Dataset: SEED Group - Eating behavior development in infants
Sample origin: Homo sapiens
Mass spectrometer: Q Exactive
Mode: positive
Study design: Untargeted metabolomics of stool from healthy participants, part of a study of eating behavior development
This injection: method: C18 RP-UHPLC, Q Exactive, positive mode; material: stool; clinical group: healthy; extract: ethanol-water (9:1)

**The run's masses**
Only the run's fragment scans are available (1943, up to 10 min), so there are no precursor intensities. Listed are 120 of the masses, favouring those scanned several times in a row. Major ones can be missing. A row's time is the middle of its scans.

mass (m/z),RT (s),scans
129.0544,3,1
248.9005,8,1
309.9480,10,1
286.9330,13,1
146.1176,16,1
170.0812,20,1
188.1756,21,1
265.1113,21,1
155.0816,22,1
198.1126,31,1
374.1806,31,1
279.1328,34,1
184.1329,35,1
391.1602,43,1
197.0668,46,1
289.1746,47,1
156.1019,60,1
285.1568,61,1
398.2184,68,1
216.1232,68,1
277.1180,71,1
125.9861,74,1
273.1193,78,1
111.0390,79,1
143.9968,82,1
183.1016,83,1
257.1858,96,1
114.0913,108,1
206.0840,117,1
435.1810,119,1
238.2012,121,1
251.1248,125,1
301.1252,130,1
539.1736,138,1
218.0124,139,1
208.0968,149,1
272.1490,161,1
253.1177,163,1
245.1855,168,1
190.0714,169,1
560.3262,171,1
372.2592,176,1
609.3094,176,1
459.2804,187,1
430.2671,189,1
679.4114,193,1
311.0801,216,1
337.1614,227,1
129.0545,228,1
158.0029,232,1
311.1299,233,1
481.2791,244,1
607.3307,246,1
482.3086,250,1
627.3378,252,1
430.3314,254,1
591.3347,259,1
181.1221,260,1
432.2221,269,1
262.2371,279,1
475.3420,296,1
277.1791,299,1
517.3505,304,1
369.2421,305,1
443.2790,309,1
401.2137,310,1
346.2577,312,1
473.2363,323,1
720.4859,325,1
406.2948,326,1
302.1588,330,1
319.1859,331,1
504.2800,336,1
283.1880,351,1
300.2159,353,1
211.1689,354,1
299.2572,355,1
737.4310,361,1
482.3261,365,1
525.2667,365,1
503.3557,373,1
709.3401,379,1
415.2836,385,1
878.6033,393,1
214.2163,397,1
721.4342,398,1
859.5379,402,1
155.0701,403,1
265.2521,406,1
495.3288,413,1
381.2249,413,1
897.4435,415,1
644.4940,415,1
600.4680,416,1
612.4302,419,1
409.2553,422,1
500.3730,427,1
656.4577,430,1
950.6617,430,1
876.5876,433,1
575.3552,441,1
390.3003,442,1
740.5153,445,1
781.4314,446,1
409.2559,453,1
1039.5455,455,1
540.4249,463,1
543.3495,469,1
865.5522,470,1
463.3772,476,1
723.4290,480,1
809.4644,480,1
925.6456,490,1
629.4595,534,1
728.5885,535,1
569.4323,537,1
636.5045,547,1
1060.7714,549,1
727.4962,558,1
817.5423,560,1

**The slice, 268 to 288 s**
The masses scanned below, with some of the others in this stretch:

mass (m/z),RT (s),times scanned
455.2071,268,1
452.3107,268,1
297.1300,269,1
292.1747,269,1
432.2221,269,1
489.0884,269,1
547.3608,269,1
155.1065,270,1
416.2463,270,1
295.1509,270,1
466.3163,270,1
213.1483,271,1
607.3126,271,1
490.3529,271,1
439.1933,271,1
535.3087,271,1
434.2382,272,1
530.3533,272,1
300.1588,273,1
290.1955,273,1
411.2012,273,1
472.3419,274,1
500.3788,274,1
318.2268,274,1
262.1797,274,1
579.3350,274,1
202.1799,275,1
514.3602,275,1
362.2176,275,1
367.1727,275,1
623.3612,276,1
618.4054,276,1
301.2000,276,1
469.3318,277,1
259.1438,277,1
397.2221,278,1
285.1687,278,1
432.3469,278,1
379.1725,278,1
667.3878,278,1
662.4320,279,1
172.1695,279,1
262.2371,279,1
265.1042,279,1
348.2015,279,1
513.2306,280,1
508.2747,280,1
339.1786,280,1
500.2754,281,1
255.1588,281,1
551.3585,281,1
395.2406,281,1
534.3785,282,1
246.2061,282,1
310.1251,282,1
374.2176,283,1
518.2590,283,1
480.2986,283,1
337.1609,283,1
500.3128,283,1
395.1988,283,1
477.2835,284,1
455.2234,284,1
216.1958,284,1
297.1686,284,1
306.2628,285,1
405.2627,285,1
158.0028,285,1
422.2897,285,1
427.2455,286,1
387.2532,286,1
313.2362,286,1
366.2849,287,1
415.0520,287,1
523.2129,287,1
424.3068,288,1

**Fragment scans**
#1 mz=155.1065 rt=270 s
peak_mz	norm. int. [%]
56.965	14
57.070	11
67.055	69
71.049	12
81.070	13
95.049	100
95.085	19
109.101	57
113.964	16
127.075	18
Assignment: Composition C9H15O2+; not identified further.
Fragment ions:
127.075 C7H11O2+ (loss of C2H4)
109.101 C8H13+ (loss of CH2O2)
95.085 C7H11+ (loss of C2H4O2)
95.049 C6H7O+ (loss of C3H8O)
81.070 C6H9+ (loss of C3H6O2)
71.049 C4H7O+ (loss of C5H8O)
67.055 C5H7+ (loss of C4H8O2)
57.070 C4H9+ (loss of C5H6O2)

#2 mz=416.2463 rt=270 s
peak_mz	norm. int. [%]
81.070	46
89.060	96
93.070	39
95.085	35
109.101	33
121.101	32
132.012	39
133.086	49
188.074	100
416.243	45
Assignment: Best ion formula, uncertain: C21H38NO5S+.
Fragment ions:
416.243 C21H38NO5S+ precursor
188.074 C8H14NO2S+
132.012 C4H6NO2S+
109.101 C8H13+
95.085 C7H11+
93.070 C7H9+
81.070 C6H9+

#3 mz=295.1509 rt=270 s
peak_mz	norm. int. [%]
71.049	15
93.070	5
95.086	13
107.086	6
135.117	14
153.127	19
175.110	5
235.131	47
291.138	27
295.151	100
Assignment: Likely formula C14H24O5 ([M+Na]+, ion C14H24NaO5+). A better scan would help confirm this.
Fragment ions:
295.151 C14H24NaO5+ precursor
235.131 C12H20NaO3+ (loss of C2H4O2)
175.110 C10H16NaO+
153.127 C10H17O+
135.117 C10H15+
107.086 C8H11+
95.086 C7H11+
93.070 C7H9+
71.049 C4H7O+

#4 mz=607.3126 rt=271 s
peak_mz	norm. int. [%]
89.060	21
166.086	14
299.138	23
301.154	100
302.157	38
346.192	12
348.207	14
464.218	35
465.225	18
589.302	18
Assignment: Likely formula C33H42N4O7 ([M+H]+, ion C33H43N4O7+). Class: Tetrapyrroles and derivatives.
Fragment ions:
589.302 C33H41N4O6+ (loss of H2O)
464.218 C26H30N3O5+
348.207 C22H26N3O+
346.192 C22H24N3O+
301.154 C17H21N2O3+
299.138 C17H19N2O3+
166.086 C9H12NO2+

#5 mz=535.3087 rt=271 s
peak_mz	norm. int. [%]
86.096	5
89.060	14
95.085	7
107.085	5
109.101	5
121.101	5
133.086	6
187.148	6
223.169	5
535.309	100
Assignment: Fragments with one fitting formula: 109.101 C8H13+, 107.085 C8H11+, 95.085 C7H11+, 89.060 C4H9O2+, 86.096 C5H12N+. Possible markers: 89.060 (polyethylene glycol unit), 86.096 (leucine or isoleucine immonium). No formula scored well. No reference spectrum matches.

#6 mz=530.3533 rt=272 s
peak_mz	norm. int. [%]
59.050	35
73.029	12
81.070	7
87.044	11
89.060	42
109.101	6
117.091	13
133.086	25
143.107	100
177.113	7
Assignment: Best ion formula, uncertain: C24H52NO11+. Another ion of the same compound would help confirm this.
Fragment ions:
177.113 C8H17O4+
143.107 C8H15O2+
133.086 C6H13O3+
117.091 C6H13O2+
109.101 C8H13+
89.060 C4H9O2+
87.044 C4H7O2+
81.070 C6H9+
73.029 C3H5O2+
59.050 C3H7O+

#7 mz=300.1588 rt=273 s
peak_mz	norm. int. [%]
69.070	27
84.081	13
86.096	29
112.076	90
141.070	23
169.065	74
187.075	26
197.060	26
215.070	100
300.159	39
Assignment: Tentatively O=C(C=CC=CC=Cc1ccc(O)c(O)c1)N1CCCCC1 (C18H21NO3, [M+H]+).
Fragment ions:
300.159 C18H22NO3+ precursor
215.070 C13H11O3+ (loss of C5H11N)
197.060 C13H9O2+
187.075 C12H11O2+
169.065 C12H9O+
141.070 C11H9+
112.076 C6H10NO+
86.096 C5H12N+
84.081 C5H10N+
69.070 C5H9+
Chance of each structure for C18H21NO3 [M+H]+:
O=C(C=CC=CC=Cc1ccc(O)c(O)c1)N1CCCCC1: 56%
other: 44%

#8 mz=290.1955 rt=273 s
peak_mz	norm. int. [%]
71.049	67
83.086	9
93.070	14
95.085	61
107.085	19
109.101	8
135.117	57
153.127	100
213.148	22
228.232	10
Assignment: Elutes with scan 3, and the two masses fit one molecule, C14H24O5, as [M+Na]+ there and [M+NH4]+ here. So this ion is probably C14H28NO5+.
Fragment ions:
213.148 C12H21O3+ (loss of C2H7NO2)
153.127 C10H17O+
135.117 C10H15+
109.101 C8H13+
107.085 C8H11+
95.085 C7H11+
93.070 C7H9+
83.086 C6H11+
71.049 C4H7O+

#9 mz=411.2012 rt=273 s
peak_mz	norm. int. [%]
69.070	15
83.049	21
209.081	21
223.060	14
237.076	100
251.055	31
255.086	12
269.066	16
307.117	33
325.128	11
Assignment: Best ion formula, uncertain: C21H31O8+.
Fragment ions:
325.128 C16H21O7+ (loss of C5H10O)
307.117 C16H19O6+
269.066 C12H13O7+
255.086 C12H15O6+
251.055 C12H11O6+
237.076 C12H13O5+
223.060 C11H11O5+
209.081 C11H13O4+
83.049 C5H7O+
69.070 C5H9+

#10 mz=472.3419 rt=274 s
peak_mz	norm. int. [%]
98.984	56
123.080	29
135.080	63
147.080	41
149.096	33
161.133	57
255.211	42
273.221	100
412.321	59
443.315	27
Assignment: Composition C29H46NO4+; not identified further. Class: Steroids and steroid derivatives.
Fragment ions:
443.315 C28H43O4+ (loss of CH3N)
412.321 C27H42NO2+ (loss of C2H4O2)
273.221 C19H29O+
255.211 C19H27+
161.133 C12H17+
149.096 C10H13O+
147.080 C10H11O+
135.080 C9H11O+
123.080 C8H11O+

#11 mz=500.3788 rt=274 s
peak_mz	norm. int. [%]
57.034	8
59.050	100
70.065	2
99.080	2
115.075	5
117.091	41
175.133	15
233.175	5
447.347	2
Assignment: Likely PPG (8), CC(O)COC(C)COC(C)COC(C)COC(C)COC(C)COC(C)COC(C)CO (C24H50O9, [M+NH4]+). Class: Organooxygen compounds.
Fragment ions:
233.175 C12H25O4+
175.133 C9H19O3+
117.091 C6H13O2+
115.075 C6H11O2+
59.050 C3H7O+
57.034 C3H5O+
Chance of each structure for C24H50O9 [M+NH4]+:
PPG (8), CC(O)COC(C)COC(C)COC(C)COC(C)COC(C)COC(C)COC(C)CO: 72%
CC(O)COC(C)COC(C)COC(C)COCC(C)OCC(C)OCC(C)OCC(C)O: 6%
other: 22%

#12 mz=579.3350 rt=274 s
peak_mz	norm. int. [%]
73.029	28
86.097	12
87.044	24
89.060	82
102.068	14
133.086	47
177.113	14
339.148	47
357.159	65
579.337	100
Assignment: Fragments with one fitting formula: 133.086 C6H13O3+, 89.060 C4H9O2+, 87.044 C4H7O2+, 86.097 C5H12N+, 73.029 C3H5O2+. Possible markers: 133.086 (polyethylene glycol unit), 89.060 (polyethylene glycol unit), 86.097 (leucine or isoleucine immonium). No formula scored well. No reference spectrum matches.

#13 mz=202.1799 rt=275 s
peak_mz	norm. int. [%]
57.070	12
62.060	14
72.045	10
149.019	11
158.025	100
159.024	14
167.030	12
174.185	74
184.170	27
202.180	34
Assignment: Likely formula C11H23NO2 ([M+H]+, ion C11H24NO2+). Class: Carboxylic acids and derivatives.
Fragment ions:
202.180 C11H24NO2+ precursor
184.170 C11H22NO+ (loss of H2O)
174.185 C10H24NO+ (loss of CO)
72.045 C3H6NO+
62.060 C2H8NO+
57.070 C4H9+
Chance of each structure for C11H23NO2 [M+H]+:
CCCCCCCCN(C=O)CCO (in silico): 15%
other: 85%

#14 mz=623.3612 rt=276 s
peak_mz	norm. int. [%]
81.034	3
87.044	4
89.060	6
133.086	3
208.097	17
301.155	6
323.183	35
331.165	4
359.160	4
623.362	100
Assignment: Likely formula C28H56O13 ([M+Na]+, ion C28H56NaO13+). Another ion of the same compound would help confirm this.
Fragment ions:
623.362 C28H56NaO13+ precursor
133.086 C6H13O3+
89.060 C4H9O2+
87.044 C4H7O2+
81.034 C5H5O+

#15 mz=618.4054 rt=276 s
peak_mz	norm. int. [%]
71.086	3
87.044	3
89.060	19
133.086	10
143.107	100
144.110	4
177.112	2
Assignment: Elutes with scan 14, and together they fit one molecule, C28H56O13, as [M+Na]+ there and [M+NH4]+ here. Likely CCCCCC(=O)OCCOCCOCCOCCOCCOCCOCCOCCOCCOCCOCCO (C28H56O13, [M+NH4]+).
Fragment ions:
143.107 C8H15O2+
133.086 C6H13O3+
89.060 C4H9O2+
Chance of each structure for C28H56O13 [M+NH4]+:
CCCCCC(=O)OCCOCCOCCOCCOCCOCCOCCOCCOCCOCCOCCO: 72%
CCC(C)(C)C(=O)OCCOCCOCCOCCOCCOCCOCCOCCOCCOCCOCCO: 3%
other: 25%

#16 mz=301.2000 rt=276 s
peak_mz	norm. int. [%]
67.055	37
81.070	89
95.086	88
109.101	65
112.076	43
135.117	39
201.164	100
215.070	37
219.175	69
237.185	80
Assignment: Mass differences fit CH2O2 + H2O to 237.185. Fragments with one fitting formula: 135.117 C10H15+, 109.101 C8H13+, 95.086 C7H11+, 81.070 C6H9+, 67.055 C5H7+. No formula scored well. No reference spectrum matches.

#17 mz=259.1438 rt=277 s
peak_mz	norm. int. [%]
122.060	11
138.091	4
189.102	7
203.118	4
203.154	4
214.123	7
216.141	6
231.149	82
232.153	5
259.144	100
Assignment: Composition C15H19N2O2+; not identified further.
Fragment ions:
259.144 C15H19N2O2+ precursor
231.149 C14H19N2O+ (loss of CO)
214.123 C14H16NO+ (loss of CH3NO)
203.154 C13H19N2+ (loss of C2O2)
203.118 C12H15N2O+ (loss of C3H4O)
189.102 C11H13N2O+ (loss of C4H6O)
138.091 C8H12NO+
122.060 C7H8NO+

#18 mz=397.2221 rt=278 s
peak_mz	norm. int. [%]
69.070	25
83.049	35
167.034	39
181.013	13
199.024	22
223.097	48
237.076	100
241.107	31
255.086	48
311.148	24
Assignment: Likely formula C21H32O7 ([M+H]+, ion C21H33O7+).
Fragment ions:
311.148 C16H23O6+ (loss of C5H10O)
255.086 C12H15O6+
241.107 C12H17O5+
237.076 C12H13O5+
223.097 C12H15O4+
199.024 C8H7O6+
181.013 C8H5O5+
167.034 C8H7O4+
83.049 C5H7O+
69.070 C5H9+

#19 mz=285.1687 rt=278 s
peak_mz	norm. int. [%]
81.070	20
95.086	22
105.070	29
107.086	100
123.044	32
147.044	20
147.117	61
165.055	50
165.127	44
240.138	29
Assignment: Likely formula C15H24O5 ([M+H]+, ion C15H25O5+).
Fragment ions:
165.127 C11H17O+
147.117 C11H15+
147.044 C9H7O2+
123.044 C7H7O2+
107.086 C8H11+
105.070 C8H9+
95.086 C7H11+
81.070 C6H9+

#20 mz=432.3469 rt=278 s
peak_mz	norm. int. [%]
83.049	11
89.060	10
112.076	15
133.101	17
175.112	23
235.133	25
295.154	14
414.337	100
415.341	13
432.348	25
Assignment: Likely formula C27H45NO3 ([M+H]+, ion C27H46NO3+).
Fragment ions:
432.348 C27H46NO3+ precursor
414.337 C27H44NO2+ (loss of H2O)
235.133 C14H19O3+
175.112 C12H15O+
133.101 C10H13+
112.076 C6H10NO+
83.049 C5H7O+

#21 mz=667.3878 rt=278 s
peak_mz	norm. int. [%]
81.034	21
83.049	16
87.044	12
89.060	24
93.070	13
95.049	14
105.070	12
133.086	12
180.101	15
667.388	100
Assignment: Fragments with one fitting formula: 133.086 C6H13O3+, 105.070 C8H9+, 95.049 C6H7O+, 93.070 C7H9+, 89.060 C4H9O2+, 87.044 C4H7O2+, 83.049 C5H7O+, 81.034 C5H5O+. Possible markers: 133.086 (polyethylene glycol unit), 89.060 (polyethylene glycol unit). No formula scored well. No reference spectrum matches.

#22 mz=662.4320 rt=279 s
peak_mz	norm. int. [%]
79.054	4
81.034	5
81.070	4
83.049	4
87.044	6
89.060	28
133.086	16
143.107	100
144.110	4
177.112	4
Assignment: Likely CCCCCC(=O)OCCOCCOCCOCCOCCOCCOCCOCCOCCOCCOCCOCCO (C30H60O14, [M+NH4]+). Class: Fatty Acyls.
Fragment ions:
143.107 C8H15O2+
133.086 C6H13O3+
89.060 C4H9O2+
87.044 C4H7O2+
81.070 C6H9+
81.034 C5H5O+
Chance of each structure for C30H60O14 [M+NH4]+:
CCCCCC(=O)OCCOCCOCCOCCOCCOCCOCCOCCOCCOCCOCCOCCO: 72%
other: 28%

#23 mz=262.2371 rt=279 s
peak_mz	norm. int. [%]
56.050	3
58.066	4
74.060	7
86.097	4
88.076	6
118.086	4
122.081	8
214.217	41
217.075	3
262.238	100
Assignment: [M+H]+ of C14H31NO3; a weak lead is N,N-bis(2-hydroxyethyl)decan-1-amine oxide, CCCCCCCCCC[N+]([O-])(CCO)CCO or something close to it.
Fragment ions:
262.238 C14H32NO3+ precursor
214.217 C13H28NO+ (loss of CH4O2)
122.081 C4H12NO3+
118.086 C5H12NO2+
88.076 C4H10NO+
86.097 C5H12N+
74.060 C3H8NO+
58.066 C3H8N+
56.050 C3H6N+

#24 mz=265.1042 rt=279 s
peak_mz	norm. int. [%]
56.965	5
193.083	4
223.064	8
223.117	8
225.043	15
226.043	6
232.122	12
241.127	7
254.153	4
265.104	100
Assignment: Composition C12H18NaO5+; not identified further. A better scan would help confirm this.

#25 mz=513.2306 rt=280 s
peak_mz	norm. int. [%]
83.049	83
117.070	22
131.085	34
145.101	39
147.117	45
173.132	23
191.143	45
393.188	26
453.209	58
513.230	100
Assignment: Likely formula C23H38O11 ([M+Na]+, ion C23H38NaO11+). Another ion of the same compound would help confirm this.
Fragment ions:
513.230 C23H38NaO11+ precursor
453.209 C21H34NaO9+ (loss of C2H4O2)
393.188 C19H30NaO7+
191.143 C13H19O+
173.132 C13H17+
147.117 C11H15+
145.101 C11H13+
131.085 C10H11+
117.070 C9H9+
83.049 C5H7O+

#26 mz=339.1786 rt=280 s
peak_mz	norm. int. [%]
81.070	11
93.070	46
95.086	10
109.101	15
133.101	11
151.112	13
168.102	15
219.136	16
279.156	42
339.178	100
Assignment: Likely formula C16H28O6 ([M+Na]+, ion C16H28NaO6+).
Fragment ions:
339.178 C16H28NaO6+ precursor
279.156 C14H24NaO4+ (loss of C2H4O2)
219.136 C12H20NaO2+
151.112 C10H15O+
133.101 C10H13+
109.101 C8H13+
95.086 C7H11+
93.070 C7H9+
81.070 C6H9+

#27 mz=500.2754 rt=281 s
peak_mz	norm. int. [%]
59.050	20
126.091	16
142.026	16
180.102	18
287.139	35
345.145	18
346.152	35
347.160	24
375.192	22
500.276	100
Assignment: Best ion formula, uncertain: C27H38N3O6+.
Fragment ions:
500.276 C27H38N3O6+ precursor
375.192 C20H27N2O5+
347.160 C18H23N2O5+
346.152 C18H22N2O5+•
345.145 C18H21N2O5+
287.139 C16H19N2O3+
180.102 C10H14NO2+
142.026 C6H6O4+•
126.091 C7H12NO+
59.050 C3H7O+

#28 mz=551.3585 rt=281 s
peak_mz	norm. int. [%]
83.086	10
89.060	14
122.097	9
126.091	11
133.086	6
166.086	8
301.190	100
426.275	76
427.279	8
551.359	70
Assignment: Fragments with one fitting formula: 133.086 C6H13O3+, 122.097 C8H12N+, 89.060 C4H9O2+, 83.086 C6H11+. No formula scored well. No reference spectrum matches.

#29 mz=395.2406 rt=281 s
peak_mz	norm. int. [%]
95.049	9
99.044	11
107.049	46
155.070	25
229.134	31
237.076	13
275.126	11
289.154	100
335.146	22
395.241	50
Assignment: Best ion formula, uncertain: C20H36NaO6+. Another ion of the same compound would help confirm this.

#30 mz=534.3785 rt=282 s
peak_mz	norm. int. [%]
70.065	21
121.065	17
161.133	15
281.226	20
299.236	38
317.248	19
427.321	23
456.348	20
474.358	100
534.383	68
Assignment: Mass differences fit C2H4O2 to 474.358. Ranked ion formulas (unconfirmed): C31H52NO6+ 0.87. Under C31H52NO6+: peaks explained: 474.358 C29H48NO4+, 456.348 C29H46NO3+, 427.321 C28H43O3+, 317.248 C21H33O2+, 299.236 C21H31O+, 281.226 C21H29+, 161.133 C12H17+, 121.065 C8H9O+. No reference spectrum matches.

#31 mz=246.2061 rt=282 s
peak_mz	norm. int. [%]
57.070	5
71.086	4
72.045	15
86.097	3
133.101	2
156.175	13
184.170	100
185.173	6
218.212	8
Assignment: Composition C13H28NO3+; not identified further.
Fragment ions:
218.212 C12H28NO2+ (loss of CO)
184.170 C11H22NO+ (loss of C2H6O2)
156.175 C10H22N+ (loss of C3H6O3)
72.045 C3H6NO+
57.070 C4H9+

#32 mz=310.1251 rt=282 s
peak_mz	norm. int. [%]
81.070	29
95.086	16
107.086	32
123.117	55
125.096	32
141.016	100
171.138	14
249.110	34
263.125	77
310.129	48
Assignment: Fragments with one fitting formula: 123.117 C9H15+, 107.086 C8H11+, 95.086 C7H11+, 81.070 C6H9+. No formula scored well. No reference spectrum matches.

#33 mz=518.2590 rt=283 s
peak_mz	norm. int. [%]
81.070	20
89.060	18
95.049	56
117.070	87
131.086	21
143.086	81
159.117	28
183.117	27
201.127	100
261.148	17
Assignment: Likely formula C24H36O11 ([M+NH4]+, ion C24H40NO11+).
Fragment ions:
261.148 C16H21O3+
201.127 C14H17O+
183.117 C14H15+
159.117 C12H15+
143.086 C11H11+
131.086 C10H11+
117.070 C9H9+
95.049 C6H7O+
89.060 C4H9O2+
81.070 C6H9+

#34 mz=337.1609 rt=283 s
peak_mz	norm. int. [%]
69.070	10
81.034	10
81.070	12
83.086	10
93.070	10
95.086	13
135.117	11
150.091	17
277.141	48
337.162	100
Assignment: Mass differences fit C2H4O2 to 277.141. Fragments with one fitting formula: 135.117 C10H15+, 95.086 C7H11+, 93.070 C7H9+, 83.086 C6H11+, 81.070 C6H9+, 81.034 C5H5O+, 69.070 C5H9+. Ranked ion formulas (unconfirmed): C13H25N2O8+ 0.32. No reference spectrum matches.

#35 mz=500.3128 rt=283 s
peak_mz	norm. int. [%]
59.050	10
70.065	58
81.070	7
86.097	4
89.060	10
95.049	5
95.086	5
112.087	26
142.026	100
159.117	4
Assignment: Fragments with one fitting formula: 95.086 C7H11+, 89.060 C4H9O2+, 81.070 C6H9+, 70.065 C4H8N+, 59.050 C3H7O+. Possible markers: 70.065 (proline immonium). No formula scored well. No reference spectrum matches.

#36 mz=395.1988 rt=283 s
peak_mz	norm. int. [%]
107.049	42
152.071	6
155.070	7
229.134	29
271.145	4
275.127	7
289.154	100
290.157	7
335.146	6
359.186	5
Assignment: Likely formula C23H26N2O4 ([M+H]+, ion C23H27N2O4+).
Fragment ions:
289.154 C16H21N2O3+
275.127 C16H19O4+
271.145 C16H19N2O2+
229.134 C14H17N2O+
155.070 C8H11O3+
152.071 C8H10NO2+
107.049 C7H7O+

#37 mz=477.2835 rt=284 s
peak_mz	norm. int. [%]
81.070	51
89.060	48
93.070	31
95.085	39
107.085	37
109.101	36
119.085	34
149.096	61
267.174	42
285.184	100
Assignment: Fragments with one fitting formula: 149.096 C10H13O+, 119.085 C9H11+, 109.101 C8H13+, 107.085 C8H11+, 95.085 C7H11+, 93.070 C7H9+, 89.060 C4H9O2+, 81.070 C6H9+. Possible markers: 89.060 (polyethylene glycol unit). No formula scored well. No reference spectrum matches.

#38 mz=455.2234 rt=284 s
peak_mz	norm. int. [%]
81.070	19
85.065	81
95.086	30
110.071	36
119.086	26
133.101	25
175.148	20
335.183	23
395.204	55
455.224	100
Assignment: Likely formula C21H36O9 ([M+Na]+, ion C21H36NaO9+).
Fragment ions:
455.224 C21H36NaO9+ precursor
395.204 C19H32NaO7+ (loss of C2H4O2)
335.183 C17H28NaO5+
175.148 C13H19+
133.101 C10H13+
119.086 C9H11+
95.086 C7H11+
85.065 C5H9O+
81.070 C6H9+

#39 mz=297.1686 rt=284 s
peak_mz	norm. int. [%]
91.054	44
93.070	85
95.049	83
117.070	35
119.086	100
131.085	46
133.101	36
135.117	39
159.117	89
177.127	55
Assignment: Formula only (level 4): ion C16H25O5+; adduct uncertain.
Fragment ions:
177.127 C12H17O+
159.117 C12H15+
135.117 C10H15+
133.101 C10H13+
131.085 C10H11+
119.086 C9H11+
117.070 C9H9+
95.049 C6H7O+
93.070 C7H9+
91.054 C7H7+

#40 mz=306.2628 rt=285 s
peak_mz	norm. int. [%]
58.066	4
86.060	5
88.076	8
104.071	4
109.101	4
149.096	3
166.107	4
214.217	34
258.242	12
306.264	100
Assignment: Best ion formula, uncertain: C16H36NO4+. A better scan would help confirm this.
Fragment ions:
306.264 C16H36NO4+ precursor
258.242 C15H32NO2+ (loss of CH4O2)
214.217 C13H28NO+ (loss of C3H8O3)
166.107 C6H16NO4+
149.096 C10H13O+
109.101 C8H13+
104.071 C4H10NO2+
88.076 C4H10NO+
86.060 C4H8NO+
58.066 C3H8N+
Chance of each structure for C16H35NO4 [M+H]+:
3-[decyl(2,3-dihydroxypropyl)amino]propane-1,2-diol, CCCCCCCCCCN(CC(O)CO)CC(O)CO: 6%
CCCCCCCCCC[N+]([O-])(CCO)CCOCCO (in silico): 4%
other: 90%

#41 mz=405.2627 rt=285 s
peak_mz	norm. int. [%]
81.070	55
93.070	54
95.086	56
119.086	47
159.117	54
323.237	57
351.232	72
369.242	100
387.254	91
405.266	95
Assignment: Mass differences fit H2O to 387.254, 2 H2O to 369.242, 3 H2O to 351.232. Fragments with one fitting formula: 159.117 C12H15+, 119.086 C9H11+, 95.086 C7H11+, 93.070 C7H9+, 81.070 C6H9+. No formula scored well. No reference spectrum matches.

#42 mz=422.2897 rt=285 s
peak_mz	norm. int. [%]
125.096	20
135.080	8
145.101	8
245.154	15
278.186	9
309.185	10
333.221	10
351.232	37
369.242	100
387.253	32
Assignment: Likely formula C24H36O5 ([M+NH4]+, ion C24H40NO5+). Class: Steroids and steroid derivatives.
Fragment ions:
387.253 C24H35O4+ (loss of H2O + NH3)
369.242 C24H33O3+ (loss of 2 H2O + NH3)
351.232 C24H31O2+
333.221 C24H29O+
309.185 C21H25O2+
245.154 C16H21O2+
145.101 C11H13+
135.080 C9H11O+
125.096 C8H13O+

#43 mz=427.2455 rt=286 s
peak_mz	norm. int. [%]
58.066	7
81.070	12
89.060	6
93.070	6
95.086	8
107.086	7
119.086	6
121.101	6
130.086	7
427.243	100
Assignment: Elutes with scan 42, and the two masses fit one molecule, C24H36O5, as [M+NH4]+ there and [M+Na]+ here. From this scan alone: Fragments with one fitting formula: 130.086 C6H12NO2+, 119.086 C9H11+, 107.086 C8H11+, 95.086 C7H11+, 93.070 C7H9+, 89.060 C4H9O2+, 81.070 C6H9+, 58.066 C3H8N+. Possible markers: 89.060 (polyethylene glycol unit). No formula scored well. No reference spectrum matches.

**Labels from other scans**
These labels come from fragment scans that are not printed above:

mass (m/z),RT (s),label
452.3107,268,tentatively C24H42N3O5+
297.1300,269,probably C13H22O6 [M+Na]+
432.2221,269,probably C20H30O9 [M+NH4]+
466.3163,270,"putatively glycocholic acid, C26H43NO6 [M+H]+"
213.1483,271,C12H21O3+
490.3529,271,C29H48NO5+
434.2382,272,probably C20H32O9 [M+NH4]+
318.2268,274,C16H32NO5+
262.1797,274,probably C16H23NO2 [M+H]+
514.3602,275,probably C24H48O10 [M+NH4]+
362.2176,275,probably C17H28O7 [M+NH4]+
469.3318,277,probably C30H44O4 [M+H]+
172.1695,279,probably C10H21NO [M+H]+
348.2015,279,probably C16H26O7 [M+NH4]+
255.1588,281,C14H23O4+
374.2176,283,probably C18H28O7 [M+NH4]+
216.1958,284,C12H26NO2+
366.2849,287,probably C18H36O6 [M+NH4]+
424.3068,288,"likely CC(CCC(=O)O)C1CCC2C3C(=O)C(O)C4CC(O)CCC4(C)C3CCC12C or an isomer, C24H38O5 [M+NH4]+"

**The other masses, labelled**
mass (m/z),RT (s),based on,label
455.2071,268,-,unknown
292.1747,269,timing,probably [M+NH4]+ of the molecule that gives 297.1300 (C13H22O6)
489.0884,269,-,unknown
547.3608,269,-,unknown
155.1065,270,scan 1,C9H15O2+
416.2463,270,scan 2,tentatively C21H38NO5S+
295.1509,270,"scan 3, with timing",probably [M+Na]+ of the molecule that gives 290.1955 (C14H24O5)
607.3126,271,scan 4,probably C33H42N4O7 [M+H]+
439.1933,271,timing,probably [M+Na]+ of the molecule that gives 434.2382 (C20H32O9)
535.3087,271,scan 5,unknown
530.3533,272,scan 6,tentatively C24H52NO11+
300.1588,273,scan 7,"tentatively O=C(C=CC=CC=Cc1ccc(O)c(O)c1)N1CCCCC1, C18H21NO3 [M+H]+"
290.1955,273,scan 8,probably C14H24O5 [M+NH4]+
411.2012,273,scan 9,tentatively C21H31O8+
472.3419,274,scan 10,C29H46NO4+
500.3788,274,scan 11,"likely PPG (8), C24H50O9 [M+NH4]+, usually a lab contaminant"
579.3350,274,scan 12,unknown
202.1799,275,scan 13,probably C11H23NO2 [M+H]+
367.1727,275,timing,probably [M+Na]+ of the molecule that gives 362.2176 (C17H28O7)
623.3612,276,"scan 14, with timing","probably [M+Na]+ of the molecule that gives 618.4054 (likely CCCCCC(=O)OCCOCCOCCOCCOCCOCCOCCOCCOCCOCCOCCO), usually a lab contaminant"
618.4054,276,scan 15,"likely CCCCCC(=O)OCCOCCOCCOCCOCCOCCOCCOCCOCCOCCOCCO, C28H56O13 [M+NH4]+, usually a lab contaminant"
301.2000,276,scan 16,unknown
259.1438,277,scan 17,C15H19N2O2+
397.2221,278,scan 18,probably C21H32O7 [M+H]+
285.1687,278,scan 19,probably C15H24O5 [M+H]+
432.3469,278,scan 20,probably C27H45NO3 [M+H]+
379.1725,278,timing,probably [M+Na]+ of the molecule that gives 374.2176 (C18H28O7)
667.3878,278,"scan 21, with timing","probably [M+Na]+ of the molecule that gives 662.4320 (C30H60O14), usually a lab contaminant"
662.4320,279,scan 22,"likely CCCCCC(=O)OCCOCCOCCOCCOCCOCCOCCOCCOCCOCCOCCOCCO, C30H60O14 [M+NH4]+, usually a lab contaminant"
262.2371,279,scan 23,"tentatively N,N-bis(2-hydroxyethyl)decan-1-amine oxide or an isomer, C14H31NO3 [M+H]+, usually a lab contaminant"
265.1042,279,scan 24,probably C12H18NaO5+
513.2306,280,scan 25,probably C23H38O11 [M+Na]+
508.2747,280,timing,probably [M+NH4]+ of the molecule that gives 513.2306 (C23H38O11)
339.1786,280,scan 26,probably C16H28O6 [M+Na]+
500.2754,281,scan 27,tentatively C27H38N3O6+
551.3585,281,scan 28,unknown
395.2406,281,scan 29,tentatively C20H36NaO6+
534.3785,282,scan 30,unknown
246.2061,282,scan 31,C13H28NO3+
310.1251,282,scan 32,unknown
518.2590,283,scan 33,probably C24H36O11 [M+NH4]+
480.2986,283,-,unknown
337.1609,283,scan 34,unknown
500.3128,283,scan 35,unknown
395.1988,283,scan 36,probably C23H26N2O4 [M+H]+
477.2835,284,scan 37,unknown
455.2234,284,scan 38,probably C21H36O9 [M+Na]+
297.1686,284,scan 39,C16H25O5+
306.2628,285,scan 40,tentatively C16H36NO4+
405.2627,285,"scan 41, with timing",probably [M+H]+ of the molecule that gives 422.2897 (C24H36O5)
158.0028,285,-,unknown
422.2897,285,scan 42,probably C24H36O5 [M+NH4]+
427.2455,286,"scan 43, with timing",probably [M+Na]+ of the molecule that gives 422.2897 (C24H36O5)
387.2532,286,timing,probably [M+H-H2O]+ of the molecule that gives 422.2897 (C24H36O5)
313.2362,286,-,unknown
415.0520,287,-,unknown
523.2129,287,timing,probably [M+Na]+ of the molecule that gives 518.2590 (C24H36O11)

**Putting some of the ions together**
- At 269 s, 2 masses probably come from one molecule, C13H22O6: 297.1300 [M+Na]+ and 292.1747 [M+NH4]+.
- At 272 s, 2 masses probably come from one molecule, C20H32O9: 434.2382 [M+NH4]+ and 439.1933 [M+Na]+.
- At 273 s, 2 masses probably come from one molecule, C14H24O5: 290.1955 [M+NH4]+ and 295.1509 [M+Na]+.
- At 275 s, 2 masses probably come from one molecule, C17H28O7: 362.2176 [M+NH4]+ and 367.1727 [M+Na]+.
- At 276 s, 2 masses probably come from one molecule, likely CCCCCC(=O)OCCOCCOCCOCCOCCOCCOCCOCCOCCOCCOCCO (C28H56O13), usually a lab contaminant: 618.4054 [M+NH4]+ and 623.3612 [M+Na]+.
- At 279 s, 2 masses probably come from one molecule, likely CCCCCC(=O)OCCOCCOCCOCCOCCOCCOCCOCCOCCOCCOCCOCCO (C30H60O14), usually a lab contaminant: 662.4320 [M+NH4]+ and 667.3878 [M+Na]+.
- At 280 s, 2 masses probably come from one molecule, C23H38O11: 513.2306 [M+Na]+ and 508.2747 [M+NH4]+.
- At 283 s, 2 masses probably come from one molecule, C18H28O7: 374.2176 [M+NH4]+ and 379.1725 [M+Na]+.
- At 283 s, 2 masses probably come from one molecule, C24H36O11: 518.2590 [M+NH4]+ and 523.2129 [M+Na]+.
- At 285 s, 4 masses probably come from one molecule, C24H36O5: 422.2897 [M+NH4]+, 405.2627 [M+H]+, 427.2455 [M+Na]+ and 387.2532 [M+H-H2O]+.